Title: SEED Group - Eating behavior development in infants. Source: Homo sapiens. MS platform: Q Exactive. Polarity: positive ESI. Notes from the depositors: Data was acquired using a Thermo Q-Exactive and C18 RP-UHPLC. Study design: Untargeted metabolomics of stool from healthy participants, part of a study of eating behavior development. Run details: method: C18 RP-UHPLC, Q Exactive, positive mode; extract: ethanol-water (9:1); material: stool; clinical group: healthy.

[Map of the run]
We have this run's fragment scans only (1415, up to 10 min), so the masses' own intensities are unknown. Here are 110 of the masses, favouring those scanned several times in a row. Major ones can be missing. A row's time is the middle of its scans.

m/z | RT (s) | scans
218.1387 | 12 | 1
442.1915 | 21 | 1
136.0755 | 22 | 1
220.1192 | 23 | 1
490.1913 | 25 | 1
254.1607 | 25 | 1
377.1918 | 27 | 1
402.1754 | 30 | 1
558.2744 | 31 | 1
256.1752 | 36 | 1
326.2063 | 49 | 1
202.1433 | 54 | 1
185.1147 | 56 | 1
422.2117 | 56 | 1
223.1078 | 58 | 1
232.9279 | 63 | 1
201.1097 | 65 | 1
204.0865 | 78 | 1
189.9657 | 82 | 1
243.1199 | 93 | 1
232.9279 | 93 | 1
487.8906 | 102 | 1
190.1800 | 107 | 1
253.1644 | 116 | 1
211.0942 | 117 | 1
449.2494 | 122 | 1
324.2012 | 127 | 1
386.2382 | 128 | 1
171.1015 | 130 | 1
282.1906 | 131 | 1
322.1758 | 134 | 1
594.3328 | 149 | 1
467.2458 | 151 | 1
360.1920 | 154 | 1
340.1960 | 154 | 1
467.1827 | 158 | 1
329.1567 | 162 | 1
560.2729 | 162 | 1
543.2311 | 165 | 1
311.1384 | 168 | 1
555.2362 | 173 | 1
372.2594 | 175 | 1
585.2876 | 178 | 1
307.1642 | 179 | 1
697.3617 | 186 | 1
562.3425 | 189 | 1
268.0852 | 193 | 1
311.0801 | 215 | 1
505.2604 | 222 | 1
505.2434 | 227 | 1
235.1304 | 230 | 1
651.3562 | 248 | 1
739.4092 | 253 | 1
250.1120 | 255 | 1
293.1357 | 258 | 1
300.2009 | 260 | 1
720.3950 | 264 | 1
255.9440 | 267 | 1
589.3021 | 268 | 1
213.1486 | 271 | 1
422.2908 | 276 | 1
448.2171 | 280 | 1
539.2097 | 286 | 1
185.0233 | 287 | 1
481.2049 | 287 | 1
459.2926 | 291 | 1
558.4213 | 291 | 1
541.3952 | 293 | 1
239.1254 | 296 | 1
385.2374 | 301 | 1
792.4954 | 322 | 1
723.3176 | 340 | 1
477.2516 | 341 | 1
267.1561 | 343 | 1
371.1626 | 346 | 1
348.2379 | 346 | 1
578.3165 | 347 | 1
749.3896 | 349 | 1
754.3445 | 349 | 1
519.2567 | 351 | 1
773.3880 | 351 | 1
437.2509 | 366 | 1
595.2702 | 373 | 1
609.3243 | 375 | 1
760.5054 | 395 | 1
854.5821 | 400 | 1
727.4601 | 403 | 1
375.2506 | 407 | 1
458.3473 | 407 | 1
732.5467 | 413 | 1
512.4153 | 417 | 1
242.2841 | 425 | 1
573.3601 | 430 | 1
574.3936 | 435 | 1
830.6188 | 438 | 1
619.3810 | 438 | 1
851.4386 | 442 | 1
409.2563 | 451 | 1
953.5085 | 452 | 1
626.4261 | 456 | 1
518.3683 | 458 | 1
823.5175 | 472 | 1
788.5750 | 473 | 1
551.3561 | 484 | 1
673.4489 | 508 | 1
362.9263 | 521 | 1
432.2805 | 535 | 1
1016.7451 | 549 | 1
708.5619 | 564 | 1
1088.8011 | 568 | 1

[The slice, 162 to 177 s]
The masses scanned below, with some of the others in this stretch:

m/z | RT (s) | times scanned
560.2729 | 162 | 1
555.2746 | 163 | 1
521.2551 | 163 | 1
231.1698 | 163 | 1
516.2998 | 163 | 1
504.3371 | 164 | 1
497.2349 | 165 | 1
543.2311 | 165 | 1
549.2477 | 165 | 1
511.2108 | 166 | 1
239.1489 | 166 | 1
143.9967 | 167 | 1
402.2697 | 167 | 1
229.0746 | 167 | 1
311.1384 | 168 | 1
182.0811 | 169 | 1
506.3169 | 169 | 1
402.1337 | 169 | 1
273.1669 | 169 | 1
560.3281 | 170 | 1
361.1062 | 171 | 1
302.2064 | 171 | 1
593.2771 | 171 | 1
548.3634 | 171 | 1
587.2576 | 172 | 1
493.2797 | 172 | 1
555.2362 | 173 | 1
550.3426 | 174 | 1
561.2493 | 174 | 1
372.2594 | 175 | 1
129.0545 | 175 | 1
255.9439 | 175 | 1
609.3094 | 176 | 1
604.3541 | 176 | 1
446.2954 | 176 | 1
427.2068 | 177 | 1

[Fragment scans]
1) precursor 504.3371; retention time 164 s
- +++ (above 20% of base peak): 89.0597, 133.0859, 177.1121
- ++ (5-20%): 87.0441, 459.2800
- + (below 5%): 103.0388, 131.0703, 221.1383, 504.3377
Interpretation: [M+NH4]+ of C22H46O11; best candidate, uncertain: CCOCCOCCOCCOCCOCCOCCOCCOCCOCCOCCO. Confidence 0.64.
Peak formulas, by exact mass: 87.0441 C4H7O2+ | 89.0597 C4H9O2+ | 177.1121 C8H17O4+ | 221.1383 C10H21O5+ | 459.2800 C20H43O11+ | 504.3377 C22H50NO11+ (precursor)
Possible structures for C22H46O11 [M+NH4]+ (probability): CCOCCOCCOCCOCCOCCOCCOCCOCCOCCOCCO (0.64) | OCCOCCOCCOCCOCCCCOCCOCCOCCOCCOCCO (0.03) | other (0.33)

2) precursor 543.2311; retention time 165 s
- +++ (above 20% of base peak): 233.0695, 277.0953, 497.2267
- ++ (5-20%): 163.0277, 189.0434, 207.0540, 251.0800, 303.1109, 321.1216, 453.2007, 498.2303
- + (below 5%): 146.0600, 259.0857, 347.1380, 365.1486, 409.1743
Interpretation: Tentative composition C26H36N2NaO9+. Another ion of the same compound would help confirm this. Confidence 0.72.
Peak formulas, by exact mass: 251.0800 C13H12N2NaO2+ | 277.0953 C15H14N2NaO2+ | 303.1109 C17H16N2NaO2+ | 321.1216 C17H18N2NaO3+ | 497.2267 C25H34N2NaO7+

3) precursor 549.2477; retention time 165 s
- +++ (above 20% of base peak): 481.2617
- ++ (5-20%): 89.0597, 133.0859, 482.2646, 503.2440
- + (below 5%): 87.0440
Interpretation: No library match. Candidate ion formulas, none certain: C27H42NaO8S+, score 0.24. Fragments with one fitting formula: 89.0597 C4H9O2+. Commonly read as 89.0597 (polyethylene glycol unit), though other structures fit.

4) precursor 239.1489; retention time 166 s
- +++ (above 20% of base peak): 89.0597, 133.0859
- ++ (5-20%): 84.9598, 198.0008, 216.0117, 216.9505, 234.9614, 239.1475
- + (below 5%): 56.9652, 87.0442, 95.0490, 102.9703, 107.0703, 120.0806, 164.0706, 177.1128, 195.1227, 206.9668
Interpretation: [M+H]+ of C10H22O6, probably pentaethylene glycol, OCCOCCOCCOCCOCCO. Confidence 0.87.
Peak formulas, by exact mass: 89.0597 C4H9O2+ from *CCOCCO | 239.1475 C10H23O6+ (precursor)
Possible structures for C10H22O6 [M+H]+ (probability): pentaethylene glycol, OCCOCCOCCOCCOCCO (0.87) | other (0.13)

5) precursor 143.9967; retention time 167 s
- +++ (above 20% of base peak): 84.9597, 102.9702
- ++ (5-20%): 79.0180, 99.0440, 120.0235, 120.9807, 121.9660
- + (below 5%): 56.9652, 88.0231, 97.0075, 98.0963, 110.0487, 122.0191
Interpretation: Likely inorganic or metal-containing ion. Confidence 0.80.

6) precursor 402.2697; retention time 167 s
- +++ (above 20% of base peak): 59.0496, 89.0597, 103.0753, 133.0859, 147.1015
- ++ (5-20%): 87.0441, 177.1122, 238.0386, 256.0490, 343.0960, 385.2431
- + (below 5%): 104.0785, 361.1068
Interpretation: [M+NH4]+ of C17H36O9, probably COCCOCCOCCOCCOCCOCCOCCOCCO. Confidence 0.75.
Peak formulas, by exact mass: 59.0496 C3H7O+ | 87.0441 C4H7O2+ | 89.0597 C4H9O2+ | 103.0753 C5H11O2+ from *CCOCCOC | 147.1015 C7H15O3+ from *CCOCCOCCOC | 177.1122 C8H17O4+ | 385.2431 C17H37O9+
Possible structures for C17H36O9 [M+NH4]+ (probability): COCCOCCOCCOCCOCCOCCOCCOCCO (0.75) | other (0.25)

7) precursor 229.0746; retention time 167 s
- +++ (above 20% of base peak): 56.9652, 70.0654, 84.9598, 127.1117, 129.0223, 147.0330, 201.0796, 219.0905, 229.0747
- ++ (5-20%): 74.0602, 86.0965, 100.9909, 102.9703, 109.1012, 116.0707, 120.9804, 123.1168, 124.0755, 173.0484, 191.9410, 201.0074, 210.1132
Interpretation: Probably not a sample metabolite as such: calcium adduct ion, CaC9H17O4+. Confidence 0.69.

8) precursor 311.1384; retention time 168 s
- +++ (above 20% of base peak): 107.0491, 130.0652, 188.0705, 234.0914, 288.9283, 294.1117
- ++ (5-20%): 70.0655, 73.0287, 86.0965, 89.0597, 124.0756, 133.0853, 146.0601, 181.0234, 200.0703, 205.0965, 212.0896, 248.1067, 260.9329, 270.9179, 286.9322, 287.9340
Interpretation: Composition C18H19N2O3+; not identified further. Confidence 1.00.
Peak formulas, by exact mass: 70.0655 C4H8N+ | 73.0287 C3H5O2+ | 86.0965 C5H12N+ | 107.0491 C7H7O+ | 124.0756 C7H10NO+ | 130.0652 C9H8N+ | 146.0601 C9H8NO+ | 188.0705 C11H10NO2+ | 200.0703 C12H10NO2+ | 205.0965 C11H13N2O2+ | 234.0914 C16H12NO+ | 248.1067 C17H14NO+ | 294.1117 C18H16NO3+

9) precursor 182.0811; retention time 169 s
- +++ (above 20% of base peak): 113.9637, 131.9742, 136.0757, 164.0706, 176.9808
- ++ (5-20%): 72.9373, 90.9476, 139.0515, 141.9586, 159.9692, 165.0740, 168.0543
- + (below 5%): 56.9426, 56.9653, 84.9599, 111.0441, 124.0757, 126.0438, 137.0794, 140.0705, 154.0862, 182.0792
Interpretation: Tentative composition C9H12NO3+. Confidence 0.68.
Peak formulas, by exact mass: 136.0757 C8H10NO+ | 164.0706 C9H10NO2+ | 182.0792 C9H12NO3+ (precursor)
Possible structures for C9H11NO3 [M+H]+ (probability): Tyrosine, NC(Cc1ccc(O)cc1)C(=O)O (0.12) | other (0.88)

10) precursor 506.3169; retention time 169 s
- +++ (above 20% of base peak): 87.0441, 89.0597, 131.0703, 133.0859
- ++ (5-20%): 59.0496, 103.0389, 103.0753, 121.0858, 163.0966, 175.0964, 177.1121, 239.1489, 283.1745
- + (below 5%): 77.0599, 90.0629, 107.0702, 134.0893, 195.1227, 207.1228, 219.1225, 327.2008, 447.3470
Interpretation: Likely formula C21H44O12 ([M+NH4]+, ion C21H48NO12+). Confidence 0.96. Class: Organooxygen compounds.
Peak formulas, by exact mass: 59.0496 C3H7O+ | 87.0441 C4H7O2+ | 89.0597 C4H9O2+ | 103.0389 C4H7O3+ | 103.0753 C5H11O2+ | 121.0858 C5H13O3+ | 131.0703 C6H11O3+ | 163.0966 C7H15O4+ | 175.0964 C8H15O4+ | 177.1121 C8H17O4+ | 207.1228 C9H19O5+ | 239.1489 C10H23O6+ | 283.1745 C12H27O7+ | 327.2008 C14H31O8+

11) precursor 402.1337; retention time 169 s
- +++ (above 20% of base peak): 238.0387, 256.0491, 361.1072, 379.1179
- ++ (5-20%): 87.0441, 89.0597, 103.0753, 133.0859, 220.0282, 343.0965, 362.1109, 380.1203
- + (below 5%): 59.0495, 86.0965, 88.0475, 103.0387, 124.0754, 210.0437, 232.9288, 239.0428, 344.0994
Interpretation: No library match. No confident formula. Fragments with one fitting formula: 103.0753 C5H11O2+, 89.0597 C4H9O2+, 87.0441 C4H7O2+.

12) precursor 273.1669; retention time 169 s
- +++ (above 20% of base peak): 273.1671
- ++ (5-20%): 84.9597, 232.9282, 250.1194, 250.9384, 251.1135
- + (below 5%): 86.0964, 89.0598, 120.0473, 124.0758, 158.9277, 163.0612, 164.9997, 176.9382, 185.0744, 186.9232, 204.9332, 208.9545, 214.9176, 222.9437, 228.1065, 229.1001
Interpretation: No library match. No confident formula. Fragments with one fitting formula: 124.0758 C7H10NO+, 89.0598 C4H9O2+, 86.0964 C5H12N+. Commonly read as 89.0598 (polyethylene glycol unit), though other structures fit.

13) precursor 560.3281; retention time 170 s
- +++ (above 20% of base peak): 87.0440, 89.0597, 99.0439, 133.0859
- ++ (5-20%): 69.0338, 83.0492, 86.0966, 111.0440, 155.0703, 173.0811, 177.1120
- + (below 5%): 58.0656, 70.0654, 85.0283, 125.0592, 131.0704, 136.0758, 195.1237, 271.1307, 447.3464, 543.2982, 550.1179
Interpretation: Likely formula C24H46O13 ([M+NH4]+, ion C24H50NO13+). Confidence 0.96.
Peak formulas, by exact mass: 69.0338 C4H5O+ | 83.0492 C5H7O+ | 87.0440 C4H7O2+ | 89.0597 C4H9O2+ | 99.0439 C5H7O2+ | 111.0440 C6H7O2+ | 125.0592 C7H9O2+ | 131.0704 C6H11O3+ | 155.0703 C8H11O3+ | 173.0811 C8H13O4+ | 177.1120 C8H17O4+

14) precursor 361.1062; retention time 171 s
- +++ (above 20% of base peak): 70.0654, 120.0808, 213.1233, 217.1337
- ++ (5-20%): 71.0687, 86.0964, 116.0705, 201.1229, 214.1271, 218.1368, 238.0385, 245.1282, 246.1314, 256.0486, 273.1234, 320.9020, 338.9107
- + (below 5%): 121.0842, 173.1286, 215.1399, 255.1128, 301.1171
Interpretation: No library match. Candidate ion formulas, none certain: C17H18ClN4O3+, score 0.15. Fragments with one fitting formula: 120.0808 C8H10N+, 116.0705 C5H10NO2+, 86.0964 C5H12N+, 70.0654 C4H8N+. Commonly read as 120.0808 (phenylalanine immonium), 86.0964 (leucine or isoleucine immonium), 70.0654 (proline immonium), though other structures fit.

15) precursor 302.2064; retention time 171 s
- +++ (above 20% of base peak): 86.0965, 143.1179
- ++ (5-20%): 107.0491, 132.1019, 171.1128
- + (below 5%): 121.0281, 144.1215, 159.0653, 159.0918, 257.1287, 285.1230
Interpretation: Likely formula C14H27N3O4 ([M+H]+, ion C14H28N3O4+). Confidence 0.98.
Peak formulas, by exact mass: 86.0965 C5H12N+ | 107.0491 C7H7O+ | 132.1019 C6H14NO2+ | 143.1179 C7H15N2O+ | 171.1128 C8H15N2O2+
Possible structures for C14H27N3O4 [M+H]+ (probability): Gly-Ile-Ile, CCC(C)C(NC(=O)C(NC(=O)CN)C(C)CC)C(=O)O (0.17) | Gly-Leu-Ile, CCC(C)C(NC(=O)C(CC(C)C)NC(=O)CN)C(=O)O (0.05) | Gly-Ile-Leu, CCC(C)C(NC(=O)CN)C(=O)NC(CC(C)C)C(=O)O (0.04) | other (0.74)

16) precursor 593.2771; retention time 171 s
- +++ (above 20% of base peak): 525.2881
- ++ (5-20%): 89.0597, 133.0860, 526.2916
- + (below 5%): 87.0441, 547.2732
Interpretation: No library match. Candidate ion formulas, none certain: C31H45O9S+, score 0.75. The first would be C31H44O9S as [M+H]+. Fragments with one fitting formula: 89.0597 C4H9O2+.

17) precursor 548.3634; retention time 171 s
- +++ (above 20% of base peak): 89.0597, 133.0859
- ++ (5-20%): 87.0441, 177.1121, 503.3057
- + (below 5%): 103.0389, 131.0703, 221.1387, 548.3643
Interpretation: Likely formula C24H50O12 ([M+NH4]+, ion C24H54NO12+). Confidence 0.95.
Peak formulas, by exact mass: 87.0441 C4H7O2+ | 89.0597 C4H9O2+ | 177.1121 C8H17O4+ | 503.3057 C22H47O12+ | 548.3643 C24H54NO12+ (precursor)
Possible structures for C24H50O12 [M+NH4]+ (probability): CCOCCOCCOCCOCCOCCOCCOCCOCCOCCOCCOCCO (in silico) (0.13) | other (0.87)

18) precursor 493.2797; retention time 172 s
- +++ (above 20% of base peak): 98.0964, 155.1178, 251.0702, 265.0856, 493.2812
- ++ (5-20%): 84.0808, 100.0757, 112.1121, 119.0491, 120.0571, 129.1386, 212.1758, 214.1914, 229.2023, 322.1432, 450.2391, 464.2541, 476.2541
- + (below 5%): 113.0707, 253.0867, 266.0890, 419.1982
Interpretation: [M+H]+ of C28H36N4O4; a weak lead is O=C1C2c3cc(ccc3OC2c2ccc(O)cc2)C2CC(O)=NCCCN1CCCCNCCCN2 or something close to it. Confidence 0.52.
Peak formulas, by exact mass: 84.0808 C5H10N+ | 98.0964 C6H12N+ | 100.0757 C5H10NO+ | 112.1121 C7H14N+ | 113.0707 C5H9N2O+ | 119.0491 C8H7O+ | 120.0571 C8H8O+• | 129.1386 C7H17N2+ | 155.1178 C8H15N2O+ | 212.1758 C11H22N3O+ | 214.1914 C11H24N3O+ | 229.2023 C11H25N4O+ | 251.0702 C16H11O3+ | 253.0867 C16H13O3+ | 265.0856 C17H13O3+ | 322.1432 C20H20NO3+ | 450.2391 C26H32N3O4+ | 464.2541 C27H34N3O4+ | 476.2541 C28H34N3O4+ | 493.2812 C28H37N4O4+ (precursor)
Possible structures for C28H36N4O4 [M+H]+ (probability): O=C1C2c3cc(ccc3OC2c2ccc(O)cc2)C2CC(O)=NCCCN1CCCCNCCCN2 (0.35) | O=C1CC2NCCCNCCCCN(CCCN1)C(=O)C=Cc1ccc(O)c(c1)Oc1ccc2cc1 (0.12) | O=C1CC2NCCCNCCCCN(CCCN1)C(=O)C1c3c(cccc32)OC1c1ccc(O)cc1 (0.11) | O=C1CC2NCCCCNCCCN(CCCN1)C(=O)C1c3cc2ccc3OC1c1ccc(O)cc1 (0.06) | other (0.36)

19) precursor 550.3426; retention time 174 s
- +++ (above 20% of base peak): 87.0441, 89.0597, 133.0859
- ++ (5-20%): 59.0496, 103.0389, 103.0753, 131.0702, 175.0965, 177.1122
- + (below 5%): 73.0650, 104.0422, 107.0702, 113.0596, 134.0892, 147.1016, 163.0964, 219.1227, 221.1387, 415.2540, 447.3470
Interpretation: Likely formula C23H48O13 ([M+NH4]+, ion C23H52NO13+). Confidence 0.88.
Peak formulas, by exact mass: 59.0496 C3H7O+ | 87.0441 C4H7O2+ | 89.0597 C4H9O2+ | 103.0389 C4H7O3+ | 103.0753 C5H11O2+ | 131.0702 C6H11O3+ | 175.0965 C8H15O4+ | 177.1122 C8H17O4+

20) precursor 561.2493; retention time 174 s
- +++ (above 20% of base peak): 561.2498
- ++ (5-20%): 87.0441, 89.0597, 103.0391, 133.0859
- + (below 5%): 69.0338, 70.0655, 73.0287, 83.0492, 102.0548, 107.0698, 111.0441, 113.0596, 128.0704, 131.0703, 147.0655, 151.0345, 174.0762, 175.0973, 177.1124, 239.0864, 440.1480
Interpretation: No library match. Candidate ion formulas, none certain: C21H41N2O15+, score 0.53. If C21H41N2O15+: peaks explained: 177.1124 C8H17O4+, 175.0973 C8H15O4+, 174.0762 C7H12NO4+, 147.0655 C6H11O4+, 131.0703 C6H11O3+, 128.0704 C6H10NO2+, 113.0596 C6H9O2+, 111.0441 C6H7O2+, 107.0698 C4H11O3+, 103.0391 C4H7O3+, 102.0548 C4H8NO2+, 89.0597 C4H9O2+, 87.0441 C4H7O2+, 83.0492 C5H7O+, 73.0287 C3H5O2+, 70.0655 C4H8N+, 69.0338 C4H5O+.

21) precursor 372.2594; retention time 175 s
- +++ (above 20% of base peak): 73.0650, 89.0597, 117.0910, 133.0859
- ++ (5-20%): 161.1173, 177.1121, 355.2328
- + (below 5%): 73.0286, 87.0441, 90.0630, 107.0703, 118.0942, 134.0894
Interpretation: [M+NH4]+ of C16H34O8, probably CCOCCOCCOCCOCCOCCOCCOCCO. Confidence 0.73. Class: Organooxygen compounds.
Peak formulas, by exact mass: 73.0650 C4H9O+ from *CCOCC | 89.0597 C4H9O2+ | 117.0910 C6H13O2+ from *CCOCCOCC | 161.1173 C8H17O3+ from *CCOCCOCCOCC | 177.1121 C8H17O4+ | 355.2328 C16H35O8+
Possible structures for C16H34O8 [M+NH4]+ (probability): CCOCCOCCOCCOCCOCCOCCOCCO (0.73) | other (0.27)

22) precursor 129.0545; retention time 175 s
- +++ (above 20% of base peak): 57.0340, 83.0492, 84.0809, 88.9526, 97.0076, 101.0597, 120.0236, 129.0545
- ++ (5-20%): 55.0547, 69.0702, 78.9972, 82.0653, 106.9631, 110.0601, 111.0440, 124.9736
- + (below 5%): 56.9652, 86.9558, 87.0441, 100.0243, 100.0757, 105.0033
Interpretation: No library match. No confident formula. Mass differences fit H2O to 111.0440, CO to 101.0597, CH2O2 to 83.0492, C2H2O3 to 55.0547. Fragments with one fitting formula: 111.0440 C6H7O2+, 101.0597 C5H9O2+, 83.0492 C5H7O+, 69.0702 C5H9+, 57.0340 C3H5O+, 55.0547 C4H7+.

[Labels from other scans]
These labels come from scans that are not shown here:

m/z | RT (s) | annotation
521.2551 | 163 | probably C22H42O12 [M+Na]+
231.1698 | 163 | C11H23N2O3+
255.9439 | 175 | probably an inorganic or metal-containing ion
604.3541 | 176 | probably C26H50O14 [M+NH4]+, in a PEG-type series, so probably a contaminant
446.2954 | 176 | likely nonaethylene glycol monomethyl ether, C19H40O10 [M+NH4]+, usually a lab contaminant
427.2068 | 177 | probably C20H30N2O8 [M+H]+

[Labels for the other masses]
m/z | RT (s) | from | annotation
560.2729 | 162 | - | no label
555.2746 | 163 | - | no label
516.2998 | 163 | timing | probably [M+NH4]+ of the molecule that gives 521.2551 (C22H42O12)
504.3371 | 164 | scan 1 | tentatively CCOCCOCCOCCOCCOCCOCCOCCOCCOCCOCCO, C22H46O11 [M+NH4]+, usually a lab contaminant
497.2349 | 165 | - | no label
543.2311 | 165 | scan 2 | tentatively C26H36N2NaO9+
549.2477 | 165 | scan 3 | no label
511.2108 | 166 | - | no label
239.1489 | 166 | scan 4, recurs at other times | likely pentaethylene glycol, C10H22O6 [M+H]+, usually a lab contaminant (perhaps background, or a peak's tail)
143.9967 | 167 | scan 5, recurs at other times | probably an inorganic or metal-containing ion (perhaps background, or a peak's tail)
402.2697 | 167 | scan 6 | likely COCCOCCOCCOCCOCCOCCOCCOCCO, C17H36O9 [M+NH4]+, usually a lab contaminant
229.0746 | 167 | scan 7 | probably a calcium adduct ion
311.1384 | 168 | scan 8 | C18H19N2O3+
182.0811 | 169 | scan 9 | tentatively C9H12NO3+
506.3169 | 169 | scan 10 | probably C21H44O12 [M+NH4]+, in a PEG-type series, so probably a contaminant
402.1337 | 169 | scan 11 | no label
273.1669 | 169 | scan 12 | no label
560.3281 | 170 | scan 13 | probably C24H46O13 [M+NH4]+, in a PEG-type series, so probably a contaminant
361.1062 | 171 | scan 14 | no label
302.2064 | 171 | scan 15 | probably C14H27N3O4 [M+H]+
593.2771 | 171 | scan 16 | no label
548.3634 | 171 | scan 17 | probably C24H50O12 [M+NH4]+, in a PEG-type series, so probably a contaminant
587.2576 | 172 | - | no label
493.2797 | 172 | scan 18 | tentatively O=C1C2c3cc(ccc3OC2c2ccc(O)cc2)C2CC(O)=NCCCN1CCCCNCCCN2 or an isomer, C28H36N4O4 [M+H]+
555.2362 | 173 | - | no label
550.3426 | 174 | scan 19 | probably C23H48O13 [M+NH4]+, in a PEG-type series, so probably a contaminant
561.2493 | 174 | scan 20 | no label
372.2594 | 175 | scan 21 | likely CCOCCOCCOCCOCCOCCOCCOCCO, C16H34O8 [M+NH4]+, usually a lab contaminant
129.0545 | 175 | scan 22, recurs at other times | no label (perhaps background, or a peak's tail)
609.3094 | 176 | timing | probably [M+Na]+ of the molecule that gives 604.3541 (C26H50O14), in a PEG-type series, so probably a contaminant

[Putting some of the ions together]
- At 163 s, 2 masses probably come from one molecule, C22H42O12: 521.2551 [M+Na]+ and 516.2998 [M+NH4]+.
- At 176 s, 2 masses probably come from one molecule, C26H50O14, in a PEG-type series, so probably a contaminant: 604.3541 [M+NH4]+ and 609.3094 [M+Na]+.